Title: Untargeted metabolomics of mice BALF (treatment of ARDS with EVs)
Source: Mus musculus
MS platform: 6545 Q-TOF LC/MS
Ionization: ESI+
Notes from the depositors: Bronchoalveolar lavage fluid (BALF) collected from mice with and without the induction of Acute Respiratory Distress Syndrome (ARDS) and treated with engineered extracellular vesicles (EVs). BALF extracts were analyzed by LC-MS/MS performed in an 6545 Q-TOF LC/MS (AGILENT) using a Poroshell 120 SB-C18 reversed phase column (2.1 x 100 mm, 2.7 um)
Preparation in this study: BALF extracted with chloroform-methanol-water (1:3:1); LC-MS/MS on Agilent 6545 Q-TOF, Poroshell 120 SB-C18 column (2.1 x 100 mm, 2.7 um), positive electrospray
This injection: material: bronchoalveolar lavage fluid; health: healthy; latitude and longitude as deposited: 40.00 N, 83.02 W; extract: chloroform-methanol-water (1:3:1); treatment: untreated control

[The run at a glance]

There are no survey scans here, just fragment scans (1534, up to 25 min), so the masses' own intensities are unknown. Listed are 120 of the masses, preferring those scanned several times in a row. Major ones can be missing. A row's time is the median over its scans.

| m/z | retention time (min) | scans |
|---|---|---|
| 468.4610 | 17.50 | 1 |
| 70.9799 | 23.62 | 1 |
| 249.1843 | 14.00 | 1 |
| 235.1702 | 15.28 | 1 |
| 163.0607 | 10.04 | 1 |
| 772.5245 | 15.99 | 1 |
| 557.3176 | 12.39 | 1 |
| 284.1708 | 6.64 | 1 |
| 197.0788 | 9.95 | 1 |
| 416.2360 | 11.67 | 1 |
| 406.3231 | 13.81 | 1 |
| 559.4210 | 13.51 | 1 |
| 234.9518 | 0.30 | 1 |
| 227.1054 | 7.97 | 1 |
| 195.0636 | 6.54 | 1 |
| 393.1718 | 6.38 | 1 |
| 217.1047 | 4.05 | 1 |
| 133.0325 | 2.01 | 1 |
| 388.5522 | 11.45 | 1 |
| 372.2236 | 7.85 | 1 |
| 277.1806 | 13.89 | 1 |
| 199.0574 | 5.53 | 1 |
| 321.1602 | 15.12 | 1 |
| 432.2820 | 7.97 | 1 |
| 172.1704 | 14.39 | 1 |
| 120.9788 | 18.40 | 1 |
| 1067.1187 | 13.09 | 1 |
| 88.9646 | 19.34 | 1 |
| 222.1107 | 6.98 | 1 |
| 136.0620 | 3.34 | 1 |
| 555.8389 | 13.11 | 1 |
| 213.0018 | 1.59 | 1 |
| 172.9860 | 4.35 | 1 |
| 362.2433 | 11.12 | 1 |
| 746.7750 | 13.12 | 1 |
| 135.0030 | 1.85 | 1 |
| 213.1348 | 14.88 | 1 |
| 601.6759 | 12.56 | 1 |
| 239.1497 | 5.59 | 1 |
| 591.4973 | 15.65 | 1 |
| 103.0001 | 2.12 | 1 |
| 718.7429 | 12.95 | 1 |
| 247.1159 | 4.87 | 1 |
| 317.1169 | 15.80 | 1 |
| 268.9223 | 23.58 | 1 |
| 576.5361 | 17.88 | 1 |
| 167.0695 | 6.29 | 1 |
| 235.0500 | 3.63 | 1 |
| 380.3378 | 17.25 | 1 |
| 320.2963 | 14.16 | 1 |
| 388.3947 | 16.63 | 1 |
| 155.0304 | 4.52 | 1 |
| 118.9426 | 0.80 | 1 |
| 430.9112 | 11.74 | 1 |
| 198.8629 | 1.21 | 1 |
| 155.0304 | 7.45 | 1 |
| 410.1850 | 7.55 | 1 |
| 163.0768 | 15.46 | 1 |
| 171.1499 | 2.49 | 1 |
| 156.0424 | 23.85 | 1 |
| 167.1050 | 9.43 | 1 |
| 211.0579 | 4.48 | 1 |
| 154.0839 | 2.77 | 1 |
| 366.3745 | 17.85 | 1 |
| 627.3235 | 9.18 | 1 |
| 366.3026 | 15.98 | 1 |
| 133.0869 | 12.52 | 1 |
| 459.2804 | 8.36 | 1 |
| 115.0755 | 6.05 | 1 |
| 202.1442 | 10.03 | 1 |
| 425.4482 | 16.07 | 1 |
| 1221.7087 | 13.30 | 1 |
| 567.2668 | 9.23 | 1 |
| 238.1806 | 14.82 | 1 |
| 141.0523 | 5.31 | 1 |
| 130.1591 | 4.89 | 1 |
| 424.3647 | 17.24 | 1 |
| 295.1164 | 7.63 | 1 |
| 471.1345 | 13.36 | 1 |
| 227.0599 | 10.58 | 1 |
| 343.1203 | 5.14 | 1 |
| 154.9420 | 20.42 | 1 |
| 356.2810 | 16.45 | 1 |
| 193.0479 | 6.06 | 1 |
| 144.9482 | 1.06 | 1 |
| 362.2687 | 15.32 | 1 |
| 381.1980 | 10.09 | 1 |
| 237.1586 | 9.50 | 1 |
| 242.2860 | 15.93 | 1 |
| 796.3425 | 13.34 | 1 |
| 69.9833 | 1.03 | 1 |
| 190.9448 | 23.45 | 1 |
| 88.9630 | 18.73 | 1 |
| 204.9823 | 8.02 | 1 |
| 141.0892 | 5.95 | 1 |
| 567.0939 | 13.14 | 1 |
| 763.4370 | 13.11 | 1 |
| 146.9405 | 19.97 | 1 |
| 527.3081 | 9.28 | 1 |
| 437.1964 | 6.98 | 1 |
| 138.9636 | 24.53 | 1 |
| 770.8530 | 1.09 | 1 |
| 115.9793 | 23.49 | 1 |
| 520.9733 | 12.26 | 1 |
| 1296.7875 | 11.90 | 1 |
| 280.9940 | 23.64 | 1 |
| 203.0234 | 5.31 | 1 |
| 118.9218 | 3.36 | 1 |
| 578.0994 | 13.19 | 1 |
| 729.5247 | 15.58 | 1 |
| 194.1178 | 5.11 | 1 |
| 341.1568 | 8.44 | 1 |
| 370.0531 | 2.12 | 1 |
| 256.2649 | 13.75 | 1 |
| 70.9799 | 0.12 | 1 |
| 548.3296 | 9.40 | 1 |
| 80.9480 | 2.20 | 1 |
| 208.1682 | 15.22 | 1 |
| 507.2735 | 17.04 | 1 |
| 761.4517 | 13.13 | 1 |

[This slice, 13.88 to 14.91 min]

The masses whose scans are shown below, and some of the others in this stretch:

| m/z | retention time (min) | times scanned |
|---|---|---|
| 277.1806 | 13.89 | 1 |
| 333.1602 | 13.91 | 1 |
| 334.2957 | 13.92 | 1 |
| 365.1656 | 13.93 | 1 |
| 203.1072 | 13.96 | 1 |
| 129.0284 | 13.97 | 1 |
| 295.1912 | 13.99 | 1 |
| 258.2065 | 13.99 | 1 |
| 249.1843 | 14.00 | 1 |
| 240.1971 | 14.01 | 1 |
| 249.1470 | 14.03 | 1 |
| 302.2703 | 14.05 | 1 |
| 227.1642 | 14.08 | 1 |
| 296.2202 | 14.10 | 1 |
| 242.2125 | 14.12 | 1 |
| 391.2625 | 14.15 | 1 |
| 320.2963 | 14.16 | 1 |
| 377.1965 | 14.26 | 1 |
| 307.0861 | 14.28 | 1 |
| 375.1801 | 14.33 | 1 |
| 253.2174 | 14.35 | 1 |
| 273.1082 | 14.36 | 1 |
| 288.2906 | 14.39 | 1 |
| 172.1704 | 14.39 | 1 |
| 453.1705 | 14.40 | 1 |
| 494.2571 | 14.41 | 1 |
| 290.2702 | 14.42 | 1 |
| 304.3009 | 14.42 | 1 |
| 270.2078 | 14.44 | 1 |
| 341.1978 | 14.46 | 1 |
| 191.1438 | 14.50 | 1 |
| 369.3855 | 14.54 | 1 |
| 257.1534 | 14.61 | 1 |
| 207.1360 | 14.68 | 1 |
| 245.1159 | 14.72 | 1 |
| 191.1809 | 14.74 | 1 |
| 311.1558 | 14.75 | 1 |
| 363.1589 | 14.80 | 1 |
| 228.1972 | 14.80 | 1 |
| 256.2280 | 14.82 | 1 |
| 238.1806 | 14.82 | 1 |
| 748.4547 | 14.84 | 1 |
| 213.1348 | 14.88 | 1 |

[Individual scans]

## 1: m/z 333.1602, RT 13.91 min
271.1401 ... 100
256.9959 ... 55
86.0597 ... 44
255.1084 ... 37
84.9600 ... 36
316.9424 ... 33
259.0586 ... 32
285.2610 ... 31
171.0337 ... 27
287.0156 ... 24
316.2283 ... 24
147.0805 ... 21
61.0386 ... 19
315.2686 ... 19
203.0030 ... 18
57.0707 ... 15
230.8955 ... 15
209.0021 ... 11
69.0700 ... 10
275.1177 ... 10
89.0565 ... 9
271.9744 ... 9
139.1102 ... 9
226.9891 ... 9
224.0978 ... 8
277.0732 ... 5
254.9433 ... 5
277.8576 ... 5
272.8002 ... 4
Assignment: Unassigned.

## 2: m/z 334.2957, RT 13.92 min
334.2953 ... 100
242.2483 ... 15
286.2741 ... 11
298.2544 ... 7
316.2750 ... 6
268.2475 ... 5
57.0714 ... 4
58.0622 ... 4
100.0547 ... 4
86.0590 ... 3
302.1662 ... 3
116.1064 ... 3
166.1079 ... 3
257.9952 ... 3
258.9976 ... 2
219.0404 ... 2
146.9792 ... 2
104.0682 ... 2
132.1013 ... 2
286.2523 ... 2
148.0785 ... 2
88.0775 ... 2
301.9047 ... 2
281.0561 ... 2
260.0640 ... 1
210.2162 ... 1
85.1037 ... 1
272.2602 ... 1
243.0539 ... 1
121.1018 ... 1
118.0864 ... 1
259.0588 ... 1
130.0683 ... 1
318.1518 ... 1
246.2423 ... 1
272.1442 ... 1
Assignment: Best ion formula, uncertain: C18H40NO4+.

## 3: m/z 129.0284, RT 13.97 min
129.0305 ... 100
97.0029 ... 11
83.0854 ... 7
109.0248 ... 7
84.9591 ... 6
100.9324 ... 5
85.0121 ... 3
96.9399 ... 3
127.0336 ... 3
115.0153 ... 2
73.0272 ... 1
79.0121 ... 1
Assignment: Mass differences fit CH4O to 97.0029.

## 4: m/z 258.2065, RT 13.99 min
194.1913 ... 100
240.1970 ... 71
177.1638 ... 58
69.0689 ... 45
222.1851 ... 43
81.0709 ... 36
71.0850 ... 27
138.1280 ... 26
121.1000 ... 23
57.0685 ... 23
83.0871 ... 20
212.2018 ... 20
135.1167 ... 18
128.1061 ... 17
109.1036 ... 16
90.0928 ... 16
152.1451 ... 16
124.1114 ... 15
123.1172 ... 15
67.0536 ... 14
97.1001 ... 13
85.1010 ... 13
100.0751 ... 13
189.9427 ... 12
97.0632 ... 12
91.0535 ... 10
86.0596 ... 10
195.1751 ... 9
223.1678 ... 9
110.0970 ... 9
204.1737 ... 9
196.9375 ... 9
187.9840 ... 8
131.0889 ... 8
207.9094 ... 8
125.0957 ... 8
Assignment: C14H28NO3+; most likely C14H27NO3 as [M+H]+. No structure assigned. Likely class: Fatty Acyls.
Peak assignments: 240.1970 C14H26NO2+ (loss of H2O) | 222.1851 C14H24NO+ (loss of 2 H2O) | 212.2018 C13H26NO+ (loss of CH2O2) | 195.1751 C13H23O+ (loss of CH5NO2) | 194.1913 C13H24N+ (loss of CH2O2 + H2O) | 177.1638 C13H21+ | 138.1280 C9H16N+ (loss of C5H12O3) | 135.1167 C10H15+ | 125.0957 C8H13O+ (loss of C6H15NO2) | 124.1114 C8H14N+ (loss of C6H14O3) | 123.1172 C9H15+ (loss of C5H13NO3) | 110.0970 C7H12N+ (loss of C7H16O3) | 100.0751 C5H10NO+ (loss of C9H18O2) | 91.0535 C7H7+ | 86.0596 C4H8NO+ (loss of C10H20O2) | 85.1010 C6H13+ (loss of C8H15NO3) | 81.0709 C6H9+ (loss of C8H19NO3) | 71.0850 C5H11+ (loss of C9H17NO3) | 67.0536 C5H7+ (loss of C9H21NO3)
Structure candidates for C14H27NO3 [M+H]+, most likely first: 12% 14-amino-14-oxotetradecanoic acid, NC(=O)CCCCCCCCCCCCC(=O)O (in silico) | 6% 14-amino-7-oxotetradecanoic acid, NCCCCCCCC(=O)CCCCCC(=O)O | 82% other

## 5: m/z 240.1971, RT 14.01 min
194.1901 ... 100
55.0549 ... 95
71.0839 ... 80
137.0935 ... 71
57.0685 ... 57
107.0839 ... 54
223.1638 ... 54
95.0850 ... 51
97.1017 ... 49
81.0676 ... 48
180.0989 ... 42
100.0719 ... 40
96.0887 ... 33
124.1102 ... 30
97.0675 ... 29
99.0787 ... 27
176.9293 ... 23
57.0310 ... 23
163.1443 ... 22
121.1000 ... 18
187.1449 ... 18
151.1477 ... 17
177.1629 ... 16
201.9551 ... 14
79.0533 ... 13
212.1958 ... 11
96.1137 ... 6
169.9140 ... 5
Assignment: The ion is C14H26NO2+. Some main peaks are unassigned, so the spectrum may be mixed.

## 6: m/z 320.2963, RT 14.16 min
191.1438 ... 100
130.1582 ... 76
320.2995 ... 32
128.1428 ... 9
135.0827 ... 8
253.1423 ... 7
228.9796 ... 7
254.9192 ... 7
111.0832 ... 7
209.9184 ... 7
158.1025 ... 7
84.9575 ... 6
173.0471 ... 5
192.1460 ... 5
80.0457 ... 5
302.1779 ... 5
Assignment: The ion is C21H38NO+.
Peak assignments: 191.1438 C13H19O+ (loss of C8H19N) | 128.1428 C8H18N+ (loss of C13H20O)

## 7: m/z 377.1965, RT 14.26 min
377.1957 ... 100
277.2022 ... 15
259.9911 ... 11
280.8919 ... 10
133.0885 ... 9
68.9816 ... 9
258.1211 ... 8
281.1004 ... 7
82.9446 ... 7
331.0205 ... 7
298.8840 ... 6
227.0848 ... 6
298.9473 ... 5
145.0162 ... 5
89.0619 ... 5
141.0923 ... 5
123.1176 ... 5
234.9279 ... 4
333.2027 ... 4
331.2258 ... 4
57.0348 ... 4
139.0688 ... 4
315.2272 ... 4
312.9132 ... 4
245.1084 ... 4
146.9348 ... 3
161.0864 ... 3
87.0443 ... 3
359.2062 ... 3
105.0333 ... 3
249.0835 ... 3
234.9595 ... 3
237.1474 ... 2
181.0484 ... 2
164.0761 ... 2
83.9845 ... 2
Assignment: No confident match or formula.

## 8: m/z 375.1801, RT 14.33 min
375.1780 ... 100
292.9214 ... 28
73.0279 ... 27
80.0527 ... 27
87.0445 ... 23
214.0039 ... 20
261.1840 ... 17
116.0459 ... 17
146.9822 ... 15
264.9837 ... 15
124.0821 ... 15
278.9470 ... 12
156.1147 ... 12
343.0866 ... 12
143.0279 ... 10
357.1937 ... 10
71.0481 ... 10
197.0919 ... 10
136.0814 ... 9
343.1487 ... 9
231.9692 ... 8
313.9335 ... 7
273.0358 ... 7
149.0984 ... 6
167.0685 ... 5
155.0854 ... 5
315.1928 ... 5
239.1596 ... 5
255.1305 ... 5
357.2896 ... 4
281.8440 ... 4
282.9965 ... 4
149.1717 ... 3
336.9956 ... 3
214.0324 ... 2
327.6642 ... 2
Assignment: Unknown.

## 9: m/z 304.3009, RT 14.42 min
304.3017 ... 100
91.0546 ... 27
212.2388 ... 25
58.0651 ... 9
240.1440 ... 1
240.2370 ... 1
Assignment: Benzododecinium, CCCCCCCCCCCC[N+](C)(C)Cc1ccccc1 or a close isomer (C21H38N, [M]+).
Peak assignments: 304.3017 C21H38N+ (precursor) | 212.2388 C14H30N+ (loss of C7H8) | 91.0546 C7H7+ | 58.0651 C3H8N+

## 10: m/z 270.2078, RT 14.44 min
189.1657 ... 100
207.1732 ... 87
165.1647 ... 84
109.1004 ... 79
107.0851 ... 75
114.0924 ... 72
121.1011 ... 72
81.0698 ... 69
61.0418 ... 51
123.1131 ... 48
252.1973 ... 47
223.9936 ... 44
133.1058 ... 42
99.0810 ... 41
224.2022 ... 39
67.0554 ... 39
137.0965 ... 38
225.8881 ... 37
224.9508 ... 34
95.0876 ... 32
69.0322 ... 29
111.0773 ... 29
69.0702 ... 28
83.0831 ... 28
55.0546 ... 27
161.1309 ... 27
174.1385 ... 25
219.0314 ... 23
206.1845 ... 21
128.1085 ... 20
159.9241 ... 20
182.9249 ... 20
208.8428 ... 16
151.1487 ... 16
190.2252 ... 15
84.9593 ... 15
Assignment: The ion is C15H28NO3+.

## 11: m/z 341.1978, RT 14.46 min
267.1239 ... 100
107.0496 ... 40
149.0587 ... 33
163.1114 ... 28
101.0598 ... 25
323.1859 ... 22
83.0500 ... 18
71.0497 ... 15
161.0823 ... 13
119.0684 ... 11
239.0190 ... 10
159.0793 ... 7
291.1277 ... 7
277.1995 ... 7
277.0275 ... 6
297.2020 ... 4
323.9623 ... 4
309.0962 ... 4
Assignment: C18H29O6+; most likely C18H28O6 as [M+H]+. No structure assigned.
Peak assignments: 323.1859 C18H27O5+ (loss of H2O) | 267.1239 C14H19O5+ (loss of C4H10O) | 163.1114 C11H15O+ (loss of C7H14O5) | 107.0496 C7H7O+ | 101.0598 C5H9O2+ | 83.0500 C5H7O+ | 71.0497 C4H7O+
Structure candidates for C18H28O6 [M+H]+, most likely first: 21% CC(C)(C)c1cc(CCC(=O)OCC(CO)(CO)CO)ccc1O (in silico) | 79% other

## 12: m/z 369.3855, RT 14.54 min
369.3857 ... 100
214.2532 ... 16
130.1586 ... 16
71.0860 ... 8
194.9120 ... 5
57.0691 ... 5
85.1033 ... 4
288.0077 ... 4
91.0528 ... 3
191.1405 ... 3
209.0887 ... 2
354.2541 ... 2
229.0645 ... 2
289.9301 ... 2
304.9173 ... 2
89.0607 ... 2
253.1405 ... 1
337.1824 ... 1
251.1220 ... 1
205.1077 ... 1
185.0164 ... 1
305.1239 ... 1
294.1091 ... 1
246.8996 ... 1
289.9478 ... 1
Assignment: The ion is C23H49N2O+.
Peak assignments: 369.3857 C23H49N2O+ (precursor) | 214.2532 C14H32N+ (loss of C9H17NO) | 130.1586 C8H20N+ | 71.0860 C5H11+ | 57.0691 C4H9+

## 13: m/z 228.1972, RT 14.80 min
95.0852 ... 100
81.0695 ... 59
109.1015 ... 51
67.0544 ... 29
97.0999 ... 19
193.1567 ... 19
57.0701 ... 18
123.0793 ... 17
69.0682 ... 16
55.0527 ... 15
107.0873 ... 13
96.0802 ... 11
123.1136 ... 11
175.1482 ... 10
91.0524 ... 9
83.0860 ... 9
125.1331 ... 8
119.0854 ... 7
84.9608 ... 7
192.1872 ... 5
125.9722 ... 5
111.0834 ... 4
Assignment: The ion is C13H26NO2+.
Peak assignments: 175.1482 C13H19+ (loss of 2 H2O + NH3) | 125.1331 C9H17+ (loss of C4H9NO2) | 119.0854 C9H11+ | 109.1015 C8H13+ (loss of C5H13NO2) | 96.0802 C6H10N+ (loss of C7H16O2) | 95.0852 C7H11+ (loss of C6H15NO2) | 83.0860 C6H11+ (loss of C7H15NO2) | 81.0695 C6H9+ (loss of C7H17NO2) | 67.0544 C5H7+ (loss of C8H19NO2) | 57.0701 C4H9+ (loss of C9H17NO2)

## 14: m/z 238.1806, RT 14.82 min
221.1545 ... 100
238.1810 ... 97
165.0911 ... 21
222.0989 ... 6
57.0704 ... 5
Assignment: The ion is C14H24NO2+.
Peak assignments: 238.1810 C14H24NO2+ (precursor) | 221.1545 C14H21O2+ (loss of NH3) | 165.0911 C10H13O2+ (loss of C4H11N) | 57.0704 C4H9+ (loss of C10H15NO2)

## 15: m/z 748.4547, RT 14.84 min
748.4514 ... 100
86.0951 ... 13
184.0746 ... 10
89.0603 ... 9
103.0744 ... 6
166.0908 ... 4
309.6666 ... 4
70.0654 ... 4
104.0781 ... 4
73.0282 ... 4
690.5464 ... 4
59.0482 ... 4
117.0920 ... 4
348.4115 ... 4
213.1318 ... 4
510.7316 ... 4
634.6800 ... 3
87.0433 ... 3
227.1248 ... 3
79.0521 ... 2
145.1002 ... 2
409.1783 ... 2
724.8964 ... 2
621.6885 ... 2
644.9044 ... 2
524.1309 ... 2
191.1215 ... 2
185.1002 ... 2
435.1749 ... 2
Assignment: No confident match or formula.

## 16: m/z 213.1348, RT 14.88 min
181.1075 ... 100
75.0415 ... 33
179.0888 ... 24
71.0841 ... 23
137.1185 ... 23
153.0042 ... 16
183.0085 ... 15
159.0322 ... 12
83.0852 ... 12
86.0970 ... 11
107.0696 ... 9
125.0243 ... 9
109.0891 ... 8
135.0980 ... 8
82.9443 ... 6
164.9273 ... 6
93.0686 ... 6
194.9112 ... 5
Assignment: Mass differences fit CH4O to 181.1075.

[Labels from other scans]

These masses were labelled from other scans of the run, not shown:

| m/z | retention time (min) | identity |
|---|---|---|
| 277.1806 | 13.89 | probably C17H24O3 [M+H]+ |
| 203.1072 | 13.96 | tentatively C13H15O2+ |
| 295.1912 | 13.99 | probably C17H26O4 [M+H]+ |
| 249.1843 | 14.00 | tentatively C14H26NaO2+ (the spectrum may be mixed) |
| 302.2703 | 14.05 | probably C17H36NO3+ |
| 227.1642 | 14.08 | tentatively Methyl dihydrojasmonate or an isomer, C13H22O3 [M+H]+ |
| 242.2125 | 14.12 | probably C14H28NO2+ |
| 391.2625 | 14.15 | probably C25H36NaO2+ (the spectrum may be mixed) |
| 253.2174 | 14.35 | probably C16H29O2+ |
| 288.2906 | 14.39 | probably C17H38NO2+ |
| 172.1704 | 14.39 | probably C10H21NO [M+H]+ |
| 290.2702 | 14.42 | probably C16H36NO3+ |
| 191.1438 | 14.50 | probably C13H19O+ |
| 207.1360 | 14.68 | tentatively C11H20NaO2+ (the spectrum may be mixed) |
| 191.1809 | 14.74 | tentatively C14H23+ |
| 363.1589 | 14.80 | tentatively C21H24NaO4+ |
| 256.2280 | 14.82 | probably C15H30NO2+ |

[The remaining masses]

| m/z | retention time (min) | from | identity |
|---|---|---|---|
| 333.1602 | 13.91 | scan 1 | unknown |
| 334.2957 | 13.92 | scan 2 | tentatively C18H40NO4+ |
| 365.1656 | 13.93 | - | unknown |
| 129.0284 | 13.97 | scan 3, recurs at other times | unknown (perhaps background, or a peak's tail) |
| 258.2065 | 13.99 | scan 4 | probably C14H27NO3 [M+H]+ |
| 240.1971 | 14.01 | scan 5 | probably C14H26NO2+ (the spectrum may be mixed) |
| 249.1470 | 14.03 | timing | probably [M+Na]+ of the molecule that gives 227.1642 (tentatively Methyl dihydrojasmonate or an isomer) |
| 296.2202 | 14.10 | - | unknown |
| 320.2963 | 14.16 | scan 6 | C21H38NO+ |
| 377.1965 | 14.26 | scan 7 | unknown |
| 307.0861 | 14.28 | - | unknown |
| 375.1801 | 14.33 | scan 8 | unknown |
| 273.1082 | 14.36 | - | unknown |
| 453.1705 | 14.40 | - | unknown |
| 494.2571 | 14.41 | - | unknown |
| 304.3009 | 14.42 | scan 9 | Benzododecinium or an isomer, C21H38N [M]+, usually a lab contaminant |
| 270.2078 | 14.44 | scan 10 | probably C15H28NO3+ |
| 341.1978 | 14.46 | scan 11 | probably C18H28O6 [M+H]+ |
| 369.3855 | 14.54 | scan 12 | C23H49N2O+ |
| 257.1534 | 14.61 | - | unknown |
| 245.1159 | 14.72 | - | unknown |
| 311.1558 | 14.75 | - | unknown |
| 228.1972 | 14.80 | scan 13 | C13H26NO2+ |
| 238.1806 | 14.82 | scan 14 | C14H24NO2+ |
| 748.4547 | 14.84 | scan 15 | unknown |
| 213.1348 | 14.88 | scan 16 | unknown |

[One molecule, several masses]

- At 14.08 min, 2 masses probably come from one molecule, tentatively Methyl dihydrojasmonate or an isomer (C13H22O3): 227.1642 [M+H]+ and 249.1470 [M+Na]+.